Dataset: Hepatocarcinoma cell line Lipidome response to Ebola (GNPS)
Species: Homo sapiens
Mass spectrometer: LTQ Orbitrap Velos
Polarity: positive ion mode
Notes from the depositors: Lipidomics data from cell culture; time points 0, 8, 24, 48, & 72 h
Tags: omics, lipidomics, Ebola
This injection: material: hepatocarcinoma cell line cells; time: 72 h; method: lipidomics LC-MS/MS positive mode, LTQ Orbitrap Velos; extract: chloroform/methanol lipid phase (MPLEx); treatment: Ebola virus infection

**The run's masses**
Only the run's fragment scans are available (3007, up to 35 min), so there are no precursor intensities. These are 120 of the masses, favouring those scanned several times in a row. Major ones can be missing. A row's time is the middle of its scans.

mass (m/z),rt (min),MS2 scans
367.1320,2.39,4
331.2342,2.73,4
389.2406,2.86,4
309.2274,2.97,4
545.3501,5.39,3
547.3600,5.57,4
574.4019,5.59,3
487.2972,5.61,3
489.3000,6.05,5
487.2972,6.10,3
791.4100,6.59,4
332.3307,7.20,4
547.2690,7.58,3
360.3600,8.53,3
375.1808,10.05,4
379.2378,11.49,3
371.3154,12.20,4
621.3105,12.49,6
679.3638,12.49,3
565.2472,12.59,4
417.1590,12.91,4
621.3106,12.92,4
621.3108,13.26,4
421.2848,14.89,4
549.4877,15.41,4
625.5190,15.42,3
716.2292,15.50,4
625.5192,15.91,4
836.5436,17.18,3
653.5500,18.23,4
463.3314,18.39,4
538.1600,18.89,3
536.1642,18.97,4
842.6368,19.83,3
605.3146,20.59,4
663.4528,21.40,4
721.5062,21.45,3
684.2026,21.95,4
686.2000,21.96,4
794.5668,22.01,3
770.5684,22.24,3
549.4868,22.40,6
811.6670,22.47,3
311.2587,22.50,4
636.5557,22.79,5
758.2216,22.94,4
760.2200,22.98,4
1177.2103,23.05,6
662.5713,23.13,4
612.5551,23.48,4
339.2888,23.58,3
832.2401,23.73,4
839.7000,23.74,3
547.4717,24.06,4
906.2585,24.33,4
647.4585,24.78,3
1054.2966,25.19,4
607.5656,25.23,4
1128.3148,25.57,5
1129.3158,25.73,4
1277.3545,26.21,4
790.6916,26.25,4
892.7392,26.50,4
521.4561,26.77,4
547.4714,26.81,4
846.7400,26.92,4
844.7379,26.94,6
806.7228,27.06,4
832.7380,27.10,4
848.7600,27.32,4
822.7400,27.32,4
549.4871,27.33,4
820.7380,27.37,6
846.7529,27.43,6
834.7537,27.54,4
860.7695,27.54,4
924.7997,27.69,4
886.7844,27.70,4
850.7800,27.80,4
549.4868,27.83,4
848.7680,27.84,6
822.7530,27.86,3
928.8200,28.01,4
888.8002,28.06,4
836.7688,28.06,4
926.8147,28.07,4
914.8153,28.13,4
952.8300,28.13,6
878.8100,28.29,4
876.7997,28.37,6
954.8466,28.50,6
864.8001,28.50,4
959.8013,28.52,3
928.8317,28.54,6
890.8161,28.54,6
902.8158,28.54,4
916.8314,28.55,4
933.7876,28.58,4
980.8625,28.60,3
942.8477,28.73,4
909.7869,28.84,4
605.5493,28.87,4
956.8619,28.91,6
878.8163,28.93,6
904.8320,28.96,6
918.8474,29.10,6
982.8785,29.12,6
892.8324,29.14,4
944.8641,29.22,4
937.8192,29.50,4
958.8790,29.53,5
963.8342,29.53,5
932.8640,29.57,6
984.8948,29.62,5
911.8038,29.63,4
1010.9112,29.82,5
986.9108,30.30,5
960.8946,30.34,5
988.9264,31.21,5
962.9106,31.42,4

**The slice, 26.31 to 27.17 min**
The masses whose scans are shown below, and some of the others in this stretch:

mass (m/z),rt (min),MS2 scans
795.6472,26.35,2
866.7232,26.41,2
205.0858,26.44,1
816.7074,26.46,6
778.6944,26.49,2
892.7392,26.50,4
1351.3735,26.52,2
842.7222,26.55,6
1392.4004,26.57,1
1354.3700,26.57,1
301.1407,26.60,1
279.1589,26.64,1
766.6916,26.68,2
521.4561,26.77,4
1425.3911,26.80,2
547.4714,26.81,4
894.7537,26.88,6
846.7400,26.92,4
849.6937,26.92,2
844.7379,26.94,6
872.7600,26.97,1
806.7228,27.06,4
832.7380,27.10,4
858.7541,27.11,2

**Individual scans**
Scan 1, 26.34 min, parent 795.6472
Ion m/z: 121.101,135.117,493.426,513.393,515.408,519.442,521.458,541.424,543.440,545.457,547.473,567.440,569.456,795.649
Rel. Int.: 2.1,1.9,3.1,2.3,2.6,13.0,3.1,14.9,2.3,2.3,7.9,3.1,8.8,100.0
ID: Likely formula C49H88O6 ([M+Na]+, ion C49H88NaO6+). Estimated probability 0.92.
Assigned peaks:
121.101 C9H13+
135.117 C10H15+
493.426 C31H57O4+
519.442 C33H59O4+
521.458 C33H61O4+
545.457 C35H61O4+
547.473 C35H63O4+
567.440 C35H60NaO4+
795.649 C49H88NaO6+ precursor

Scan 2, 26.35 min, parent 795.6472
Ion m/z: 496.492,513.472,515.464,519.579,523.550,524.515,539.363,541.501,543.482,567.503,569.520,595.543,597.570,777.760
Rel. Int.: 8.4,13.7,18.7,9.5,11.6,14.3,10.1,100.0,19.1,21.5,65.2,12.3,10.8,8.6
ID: Ion formula C49H88NaO6+; adduct and structure open. A better scan would help confirm this.

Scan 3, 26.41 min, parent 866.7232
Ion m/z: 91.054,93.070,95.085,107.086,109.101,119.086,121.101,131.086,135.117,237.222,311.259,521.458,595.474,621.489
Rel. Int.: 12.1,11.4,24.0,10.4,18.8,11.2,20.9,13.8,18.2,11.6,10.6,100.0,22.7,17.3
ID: Lipid: TG 52:7 (C55H92O6, [M+NH4]+). Sum composition; the individual chains are not resolved.
Assigned peaks:
91.054 C7H7+
93.070 C7H9+
95.085 C7H11+
107.086 C8H11+
109.101 C8H13+
119.086 C9H11+
121.101 C9H13+
131.086 C10H11+
135.117 C10H15+
237.222 C16H29O+
311.259 C19H35O3+
521.458 C33H61O4+
595.474 C39H63O4+
621.489 C41H65O4+

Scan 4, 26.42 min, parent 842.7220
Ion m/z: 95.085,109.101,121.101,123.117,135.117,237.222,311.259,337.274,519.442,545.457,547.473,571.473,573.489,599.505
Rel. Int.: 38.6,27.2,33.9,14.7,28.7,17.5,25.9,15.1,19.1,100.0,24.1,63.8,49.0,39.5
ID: Level 3: TG 50:5 | C53H92O6 | [M+NH4]+.
Assigned peaks:
95.085 C7H11+
109.101 C8H13+
121.101 C9H13+
123.117 C9H15+
135.117 C10H15+
237.222 C16H29O+
311.259 C19H35O3+
337.274 C21H37O3+
519.442 C33H59O4+
545.457 C35H61O4+
547.473 C35H63O4+
571.473 C37H63O4+
573.489 C37H65O4+
599.505 C39H67O4+

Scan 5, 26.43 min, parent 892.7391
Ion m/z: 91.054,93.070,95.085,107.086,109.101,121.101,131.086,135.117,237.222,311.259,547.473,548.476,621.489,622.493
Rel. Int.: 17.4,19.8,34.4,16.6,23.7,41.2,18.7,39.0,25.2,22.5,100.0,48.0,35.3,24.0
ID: Level 3: TG 54:8 | C57H94O6 | [M+NH4]+. Sum composition; the individual chains are not resolved.
Assigned peaks:
91.054 C7H7+
93.070 C7H9+
95.085 C7H11+
107.086 C8H11+
109.101 C8H13+
121.101 C9H13+
131.086 C10H11+
135.117 C10H15+
237.222 C16H29O+
311.259 C19H35O3+
547.473 C35H63O4+
621.489 C41H65O4+

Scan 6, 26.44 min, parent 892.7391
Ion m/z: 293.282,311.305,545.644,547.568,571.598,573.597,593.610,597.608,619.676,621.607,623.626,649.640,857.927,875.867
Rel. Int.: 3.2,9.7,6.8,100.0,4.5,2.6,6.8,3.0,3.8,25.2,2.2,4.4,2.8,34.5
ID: Ion formula probably C57H98NO6+. A better scan would help confirm this. Estimated probability 0.76.

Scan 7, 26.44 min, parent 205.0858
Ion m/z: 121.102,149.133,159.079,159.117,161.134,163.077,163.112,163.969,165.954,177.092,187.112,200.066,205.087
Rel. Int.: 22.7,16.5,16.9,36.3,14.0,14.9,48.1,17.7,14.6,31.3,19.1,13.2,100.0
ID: Ion formula probably C12H13O3+. The call may need more than this one scan.

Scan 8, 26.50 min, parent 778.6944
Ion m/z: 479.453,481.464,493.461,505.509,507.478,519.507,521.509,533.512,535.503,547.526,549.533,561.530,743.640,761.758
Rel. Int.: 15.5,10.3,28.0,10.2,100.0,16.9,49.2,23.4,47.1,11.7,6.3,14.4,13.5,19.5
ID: Ion formula C48H92NO6+; adduct and structure open. A better scan would help confirm this.

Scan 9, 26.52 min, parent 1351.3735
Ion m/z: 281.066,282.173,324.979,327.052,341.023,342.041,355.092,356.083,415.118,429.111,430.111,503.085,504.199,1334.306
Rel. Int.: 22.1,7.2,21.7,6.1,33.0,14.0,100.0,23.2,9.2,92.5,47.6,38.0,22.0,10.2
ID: Reads as siloxane background ion. A better scan would help confirm this. Estimated probability 0.93.

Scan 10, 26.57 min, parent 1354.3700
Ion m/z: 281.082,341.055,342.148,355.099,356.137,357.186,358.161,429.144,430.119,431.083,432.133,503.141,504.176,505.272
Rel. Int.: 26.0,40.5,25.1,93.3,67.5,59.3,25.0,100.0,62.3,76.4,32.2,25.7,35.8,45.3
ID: Reads as siloxane background ion. A better scan would help confirm this. Estimated probability 0.93.

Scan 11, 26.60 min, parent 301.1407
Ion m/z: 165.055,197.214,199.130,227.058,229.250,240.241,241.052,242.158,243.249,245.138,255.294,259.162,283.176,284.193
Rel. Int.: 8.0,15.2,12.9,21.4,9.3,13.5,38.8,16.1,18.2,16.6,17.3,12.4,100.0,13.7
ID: Ion formula probably C16H22NaO4+.

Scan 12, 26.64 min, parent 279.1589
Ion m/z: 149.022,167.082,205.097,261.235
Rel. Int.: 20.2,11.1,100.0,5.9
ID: Ion formula C16H23O4+; adduct and structure open. A better scan would help confirm this. Some main peaks are unassigned, so the spectrum may be mixed.

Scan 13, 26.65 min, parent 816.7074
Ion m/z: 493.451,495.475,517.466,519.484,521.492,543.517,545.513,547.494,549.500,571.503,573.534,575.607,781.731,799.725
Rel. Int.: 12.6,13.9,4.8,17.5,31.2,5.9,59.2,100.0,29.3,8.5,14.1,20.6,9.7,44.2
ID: Ion formula probably C51H94NO6+.
Assigned peaks:
521.492 C34H65O3+
545.513 C33H69O5+
547.494 C32H67O6+

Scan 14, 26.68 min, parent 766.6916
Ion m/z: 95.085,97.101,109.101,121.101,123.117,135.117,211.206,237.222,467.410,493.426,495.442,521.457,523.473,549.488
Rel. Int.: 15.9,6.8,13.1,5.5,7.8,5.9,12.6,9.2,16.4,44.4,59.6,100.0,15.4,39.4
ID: triacylglycerol; TG 44:1; C47H88O6; [M+NH4]+. Sum composition; the individual chains are not resolved.
Assigned peaks:
95.085 C7H11+
97.101 C7H13+
109.101 C8H13+
121.101 C9H13+
123.117 C9H15+
135.117 C10H15+
211.206 C14H27O+
237.222 C16H29O+
467.410 C29H55O4+
493.426 C31H57O4+
495.442 C31H59O4+
521.457 C33H61O4+
523.473 C33H63O4+
549.488 C35H65O4+

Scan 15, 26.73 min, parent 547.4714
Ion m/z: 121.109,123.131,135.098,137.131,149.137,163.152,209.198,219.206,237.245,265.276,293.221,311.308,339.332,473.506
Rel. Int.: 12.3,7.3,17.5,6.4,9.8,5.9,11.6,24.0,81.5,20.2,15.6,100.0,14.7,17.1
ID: Ion formula probably C35H63O4+. A better scan would help confirm this. Some main peaks are unassigned, so the spectrum may be mixed.

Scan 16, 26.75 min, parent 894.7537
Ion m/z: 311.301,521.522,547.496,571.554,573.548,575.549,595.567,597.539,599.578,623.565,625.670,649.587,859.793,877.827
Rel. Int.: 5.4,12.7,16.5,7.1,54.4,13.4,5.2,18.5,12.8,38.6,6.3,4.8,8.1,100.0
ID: Ion formula probably C57H100NO6+.

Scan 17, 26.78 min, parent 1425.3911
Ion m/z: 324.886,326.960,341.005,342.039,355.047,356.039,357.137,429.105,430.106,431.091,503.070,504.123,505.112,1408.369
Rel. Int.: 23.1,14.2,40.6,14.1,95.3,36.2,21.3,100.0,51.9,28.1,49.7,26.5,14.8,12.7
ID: Reads as siloxane background ion. A better scan would help confirm this. Estimated probability 0.93.

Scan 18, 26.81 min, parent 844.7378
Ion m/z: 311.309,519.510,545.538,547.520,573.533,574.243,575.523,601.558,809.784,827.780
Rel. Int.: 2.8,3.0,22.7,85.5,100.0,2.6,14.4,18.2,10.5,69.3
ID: Ion formula C53H98NO6+; adduct and structure open. A better scan would help confirm this.

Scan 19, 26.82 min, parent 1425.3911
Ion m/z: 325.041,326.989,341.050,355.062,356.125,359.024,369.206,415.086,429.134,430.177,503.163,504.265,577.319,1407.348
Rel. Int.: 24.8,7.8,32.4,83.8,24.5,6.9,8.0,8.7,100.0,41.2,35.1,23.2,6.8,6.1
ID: Reads as siloxane background ion. A better scan would help confirm this. Estimated probability 0.93.

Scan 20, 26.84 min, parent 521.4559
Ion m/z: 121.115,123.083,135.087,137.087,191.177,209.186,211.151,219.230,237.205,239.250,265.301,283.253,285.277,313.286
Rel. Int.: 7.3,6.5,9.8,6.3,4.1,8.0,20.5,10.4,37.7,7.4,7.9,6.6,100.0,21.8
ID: Ion formula C33H61O4+; adduct and structure open. A better scan would help confirm this.

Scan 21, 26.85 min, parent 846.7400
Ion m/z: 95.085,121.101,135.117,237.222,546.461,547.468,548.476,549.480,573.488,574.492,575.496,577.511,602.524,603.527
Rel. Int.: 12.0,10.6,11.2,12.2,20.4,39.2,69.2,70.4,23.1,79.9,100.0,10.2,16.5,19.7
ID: By mass alone: 135.117 C10H15+, 121.101 C9H13+, 95.085 C7H11+. No formula scored well. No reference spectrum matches.

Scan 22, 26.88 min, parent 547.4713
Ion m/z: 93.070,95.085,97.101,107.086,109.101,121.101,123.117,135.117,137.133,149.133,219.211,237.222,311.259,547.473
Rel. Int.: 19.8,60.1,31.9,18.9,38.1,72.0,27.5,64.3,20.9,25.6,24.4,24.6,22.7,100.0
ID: Ion formula C35H63O4+; adduct and structure open. Estimated probability 0.97.
Assigned peaks:
93.070 C7H9+
95.085 C7H11+
97.101 C7H13+
107.086 C8H11+
109.101 C8H13+
121.101 C9H13+
123.117 C9H15+
135.117 C10H15+
137.133 C10H17+
149.133 C11H17+
219.211 C16H27+
237.222 C16H29O+
311.259 C19H35O3+
547.473 C35H63O4+ precursor

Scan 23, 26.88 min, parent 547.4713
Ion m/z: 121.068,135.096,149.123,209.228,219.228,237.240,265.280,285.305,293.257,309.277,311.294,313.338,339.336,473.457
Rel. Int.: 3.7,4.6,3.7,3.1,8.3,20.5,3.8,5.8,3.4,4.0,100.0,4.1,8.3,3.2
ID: Ion formula probably C35H63O4+. Estimated probability 0.56.
Assigned peaks:
311.294 C20H39O2+

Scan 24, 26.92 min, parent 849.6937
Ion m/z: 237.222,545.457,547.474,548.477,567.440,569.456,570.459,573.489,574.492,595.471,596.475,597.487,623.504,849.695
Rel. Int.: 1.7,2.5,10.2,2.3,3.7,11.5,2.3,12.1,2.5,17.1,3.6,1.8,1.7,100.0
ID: Ion formula probably C53H94NaO6+.
Assigned peaks:
237.222 C16H29O+
545.457 C35H61O4+
547.474 C35H63O4+
573.489 C37H65O4+
849.695 C53H94NaO6+ precursor

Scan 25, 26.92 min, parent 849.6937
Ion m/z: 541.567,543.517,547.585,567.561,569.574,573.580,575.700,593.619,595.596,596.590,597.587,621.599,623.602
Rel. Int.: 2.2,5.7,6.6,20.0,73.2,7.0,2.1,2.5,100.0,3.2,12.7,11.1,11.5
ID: Ion formula probably C53H94NaO6+. A better scan would help confirm this.

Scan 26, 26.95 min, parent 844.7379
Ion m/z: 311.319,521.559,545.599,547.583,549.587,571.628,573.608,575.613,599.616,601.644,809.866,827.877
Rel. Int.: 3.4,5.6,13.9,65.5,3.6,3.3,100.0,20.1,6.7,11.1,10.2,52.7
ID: Ion formula C53H98NO6+; adduct and structure open. A better scan would help confirm this.

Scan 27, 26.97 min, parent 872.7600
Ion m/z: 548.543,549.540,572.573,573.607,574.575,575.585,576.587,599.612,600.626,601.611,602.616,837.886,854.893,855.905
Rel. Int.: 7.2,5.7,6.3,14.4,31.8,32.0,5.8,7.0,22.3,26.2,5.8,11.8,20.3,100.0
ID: Ion formula probably C55H100NO6+. What was isolated is the M+2 isotope of that ion.

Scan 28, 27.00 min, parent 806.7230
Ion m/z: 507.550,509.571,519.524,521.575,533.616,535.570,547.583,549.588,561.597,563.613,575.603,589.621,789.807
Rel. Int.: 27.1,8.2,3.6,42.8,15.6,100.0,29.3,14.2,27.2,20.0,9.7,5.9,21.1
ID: Ion formula probably C50H96NO6+. A better scan would help confirm this. Estimated probability 0.73.
Assigned peaks:
507.550 C35H71O+
547.583 C38H75O+
561.597 C39H77O+
563.613 C39H79O+

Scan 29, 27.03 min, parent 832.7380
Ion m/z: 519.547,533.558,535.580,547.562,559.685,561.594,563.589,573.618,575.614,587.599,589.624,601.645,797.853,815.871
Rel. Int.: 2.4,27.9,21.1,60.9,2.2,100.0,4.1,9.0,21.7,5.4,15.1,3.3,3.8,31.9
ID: Ion formula probably C52H98NO6+.

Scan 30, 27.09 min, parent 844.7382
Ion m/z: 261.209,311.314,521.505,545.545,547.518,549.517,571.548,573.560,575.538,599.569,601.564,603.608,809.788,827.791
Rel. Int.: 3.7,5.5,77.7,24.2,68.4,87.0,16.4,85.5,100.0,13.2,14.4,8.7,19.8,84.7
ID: Ion formula probably C53H98NO6+.

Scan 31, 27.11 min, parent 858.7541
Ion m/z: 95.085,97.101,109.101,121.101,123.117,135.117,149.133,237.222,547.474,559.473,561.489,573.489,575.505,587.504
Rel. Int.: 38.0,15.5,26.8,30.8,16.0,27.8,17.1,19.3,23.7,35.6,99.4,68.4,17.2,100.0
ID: [M+NH4]+ of TG 51:4, C54H96O6 (rule-based lipid annotation). Only the total of carbons and double bonds is known.
Assigned peaks:
95.085 C7H11+
97.101 C7H13+
109.101 C8H13+
121.101 C9H13+
123.117 C9H15+
135.117 C10H15+
149.133 C11H17+
237.222 C16H29O+
547.474 C35H63O4+
559.473 C36H63O4+
561.489 C36H65O4+
573.489 C37H65O4+
575.505 C37H67O4+
587.504 C38H67O4+

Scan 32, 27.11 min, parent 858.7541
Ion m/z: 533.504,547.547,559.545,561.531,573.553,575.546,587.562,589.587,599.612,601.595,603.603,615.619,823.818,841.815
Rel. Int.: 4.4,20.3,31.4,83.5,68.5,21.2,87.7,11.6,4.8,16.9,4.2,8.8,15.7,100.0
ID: Ion formula probably C54H100NO6+.

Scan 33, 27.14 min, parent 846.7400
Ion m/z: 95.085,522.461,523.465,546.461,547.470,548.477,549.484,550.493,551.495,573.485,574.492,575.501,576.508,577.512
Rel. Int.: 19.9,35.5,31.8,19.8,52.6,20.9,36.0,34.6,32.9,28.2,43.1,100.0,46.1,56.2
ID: By mass alone: 95.085 C7H11+. No formula scored well. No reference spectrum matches.

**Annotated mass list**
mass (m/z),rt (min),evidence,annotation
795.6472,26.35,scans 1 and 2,probably C49H88O6 [M+Na]+
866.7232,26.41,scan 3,"TG 52:7, C55H92O6 [M+NH4]+"
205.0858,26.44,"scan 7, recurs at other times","tentatively C12H13O3+ (perhaps background, or a peak's tail)"
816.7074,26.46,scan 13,tentatively C51H94NO6+
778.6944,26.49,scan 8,probably C48H92NO6+
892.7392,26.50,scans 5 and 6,"TG 54:8, C57H94O6 [M+NH4]+"
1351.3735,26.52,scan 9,probably a siloxane background ion
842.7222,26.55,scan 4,"TG 50:5, C53H92O6 [M+NH4]+"
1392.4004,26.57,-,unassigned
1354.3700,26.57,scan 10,probably a siloxane background ion
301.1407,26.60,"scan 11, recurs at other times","tentatively C16H22NaO4+ (perhaps background, or a peak's tail)"
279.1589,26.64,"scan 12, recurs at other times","probably C16H23O4+ (the spectrum may be mixed) (perhaps background, or a peak's tail)"
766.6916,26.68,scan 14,"TG 44:1, C47H88O6 [M+NH4]+"
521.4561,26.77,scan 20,probably C33H61O4+
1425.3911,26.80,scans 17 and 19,probably a siloxane background ion
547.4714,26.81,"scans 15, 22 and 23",tentatively C35H63O4+ (the spectrum may be mixed)
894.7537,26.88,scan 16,tentatively C57H100NO6+
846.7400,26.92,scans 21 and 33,unassigned
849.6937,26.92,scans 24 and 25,tentatively C53H94NaO6+
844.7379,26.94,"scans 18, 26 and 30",probably C53H98NO6+
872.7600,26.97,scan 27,perhaps an isotope peak of C55H100NO6+
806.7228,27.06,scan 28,tentatively C50H96NO6+
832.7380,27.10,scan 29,tentatively C52H98NO6+
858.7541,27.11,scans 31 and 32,"TG 51:4, C54H96O6 [M+NH4]+"